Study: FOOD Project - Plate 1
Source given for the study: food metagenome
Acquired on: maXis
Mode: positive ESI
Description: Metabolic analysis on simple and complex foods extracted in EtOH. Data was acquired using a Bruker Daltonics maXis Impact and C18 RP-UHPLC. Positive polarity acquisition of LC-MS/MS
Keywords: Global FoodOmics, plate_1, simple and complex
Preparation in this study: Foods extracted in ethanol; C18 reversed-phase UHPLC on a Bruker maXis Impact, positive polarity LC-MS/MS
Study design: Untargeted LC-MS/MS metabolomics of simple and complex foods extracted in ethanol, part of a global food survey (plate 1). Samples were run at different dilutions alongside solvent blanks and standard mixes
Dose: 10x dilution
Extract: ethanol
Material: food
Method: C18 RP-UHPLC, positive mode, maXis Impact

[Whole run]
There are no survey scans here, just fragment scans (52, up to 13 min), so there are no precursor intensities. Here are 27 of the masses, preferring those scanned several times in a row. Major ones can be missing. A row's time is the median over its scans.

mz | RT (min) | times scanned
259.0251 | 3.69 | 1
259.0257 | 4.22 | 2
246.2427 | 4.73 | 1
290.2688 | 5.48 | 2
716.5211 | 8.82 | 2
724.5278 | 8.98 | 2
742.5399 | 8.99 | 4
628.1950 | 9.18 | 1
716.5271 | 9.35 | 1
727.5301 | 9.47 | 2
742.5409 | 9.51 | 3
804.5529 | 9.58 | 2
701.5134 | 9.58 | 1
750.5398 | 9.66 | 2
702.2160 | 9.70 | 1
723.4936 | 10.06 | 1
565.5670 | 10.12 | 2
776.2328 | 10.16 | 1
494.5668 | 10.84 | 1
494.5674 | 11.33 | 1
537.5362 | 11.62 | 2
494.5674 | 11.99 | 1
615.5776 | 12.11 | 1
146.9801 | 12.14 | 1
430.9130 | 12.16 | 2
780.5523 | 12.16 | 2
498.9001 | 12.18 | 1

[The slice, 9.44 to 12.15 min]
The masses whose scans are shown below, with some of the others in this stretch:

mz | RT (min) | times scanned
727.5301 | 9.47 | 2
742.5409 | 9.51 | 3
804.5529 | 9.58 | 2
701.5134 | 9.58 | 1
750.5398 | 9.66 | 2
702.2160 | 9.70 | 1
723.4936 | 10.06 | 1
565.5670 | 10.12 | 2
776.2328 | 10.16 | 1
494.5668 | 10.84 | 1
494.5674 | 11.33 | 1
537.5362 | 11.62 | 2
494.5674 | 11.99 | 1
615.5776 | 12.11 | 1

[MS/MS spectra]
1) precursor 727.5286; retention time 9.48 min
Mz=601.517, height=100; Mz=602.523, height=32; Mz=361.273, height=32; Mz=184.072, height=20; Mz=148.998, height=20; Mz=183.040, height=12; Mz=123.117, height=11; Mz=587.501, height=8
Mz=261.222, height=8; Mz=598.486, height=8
Fragments with one fitting formula: 123.117 C9H15+.

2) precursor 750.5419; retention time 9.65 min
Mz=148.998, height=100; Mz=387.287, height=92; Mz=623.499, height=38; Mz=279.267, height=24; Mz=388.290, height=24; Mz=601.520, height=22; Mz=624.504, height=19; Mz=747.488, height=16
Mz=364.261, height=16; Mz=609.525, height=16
Formula candidates: C41H78NNaO7P+ 0.09. Precursor loses C2H8NO4P to 609.525.

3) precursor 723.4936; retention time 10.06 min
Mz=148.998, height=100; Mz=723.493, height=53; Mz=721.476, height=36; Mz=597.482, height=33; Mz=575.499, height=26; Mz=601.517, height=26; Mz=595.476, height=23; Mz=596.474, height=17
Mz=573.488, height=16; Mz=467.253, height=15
[M+Na]+ of C39H73O8P; a weak lead is CCCCCC=CCC=CCCCCCCCC(=O)OCC(COP(=O)(O)OCC)OC(=O)CCCCCCCCCCCCCCC or something close to it. Confidence 0.52. Class: Glycerophospholipids.
Annotated peaks: 148.998 C2H7NaO4P+; 467.253 C23H41NaO6P+; 601.517 C37H70NaO4+; 723.493 precursor

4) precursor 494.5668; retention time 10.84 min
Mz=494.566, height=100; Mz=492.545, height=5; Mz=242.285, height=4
Ion formula probably C34H72N+. A better scan would help confirm this.

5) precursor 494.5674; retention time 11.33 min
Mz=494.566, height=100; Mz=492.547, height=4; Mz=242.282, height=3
Composition C34H72N+; not identified further. A better scan would help confirm this.

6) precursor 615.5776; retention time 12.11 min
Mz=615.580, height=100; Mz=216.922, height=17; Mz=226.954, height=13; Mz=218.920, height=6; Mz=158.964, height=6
Likely inorganic or metal-containing ion. A better scan would help confirm this. Confidence 0.72.

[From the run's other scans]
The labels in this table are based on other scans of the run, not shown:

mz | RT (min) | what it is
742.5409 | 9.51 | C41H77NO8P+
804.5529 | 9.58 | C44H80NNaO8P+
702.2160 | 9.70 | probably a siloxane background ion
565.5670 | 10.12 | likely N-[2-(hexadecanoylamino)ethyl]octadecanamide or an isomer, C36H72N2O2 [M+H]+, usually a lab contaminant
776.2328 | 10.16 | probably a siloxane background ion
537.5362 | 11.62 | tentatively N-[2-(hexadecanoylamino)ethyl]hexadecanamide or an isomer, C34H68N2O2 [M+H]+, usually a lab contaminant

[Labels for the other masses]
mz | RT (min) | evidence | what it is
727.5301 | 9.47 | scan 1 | unassigned
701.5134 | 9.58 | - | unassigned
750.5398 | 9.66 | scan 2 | unassigned
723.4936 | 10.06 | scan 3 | tentatively CCCCCC=CCC=CCCCCCCCC(=O)OCC(COP(=O)(O)OCC)OC(=O)CCCCCCCCCCCCCCC or an isomer, C39H73O8P [M+Na]+
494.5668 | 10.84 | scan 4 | tentatively C34H72N+
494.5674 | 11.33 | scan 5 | probably C34H72N+
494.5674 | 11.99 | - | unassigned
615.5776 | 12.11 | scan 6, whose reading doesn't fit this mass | unassigned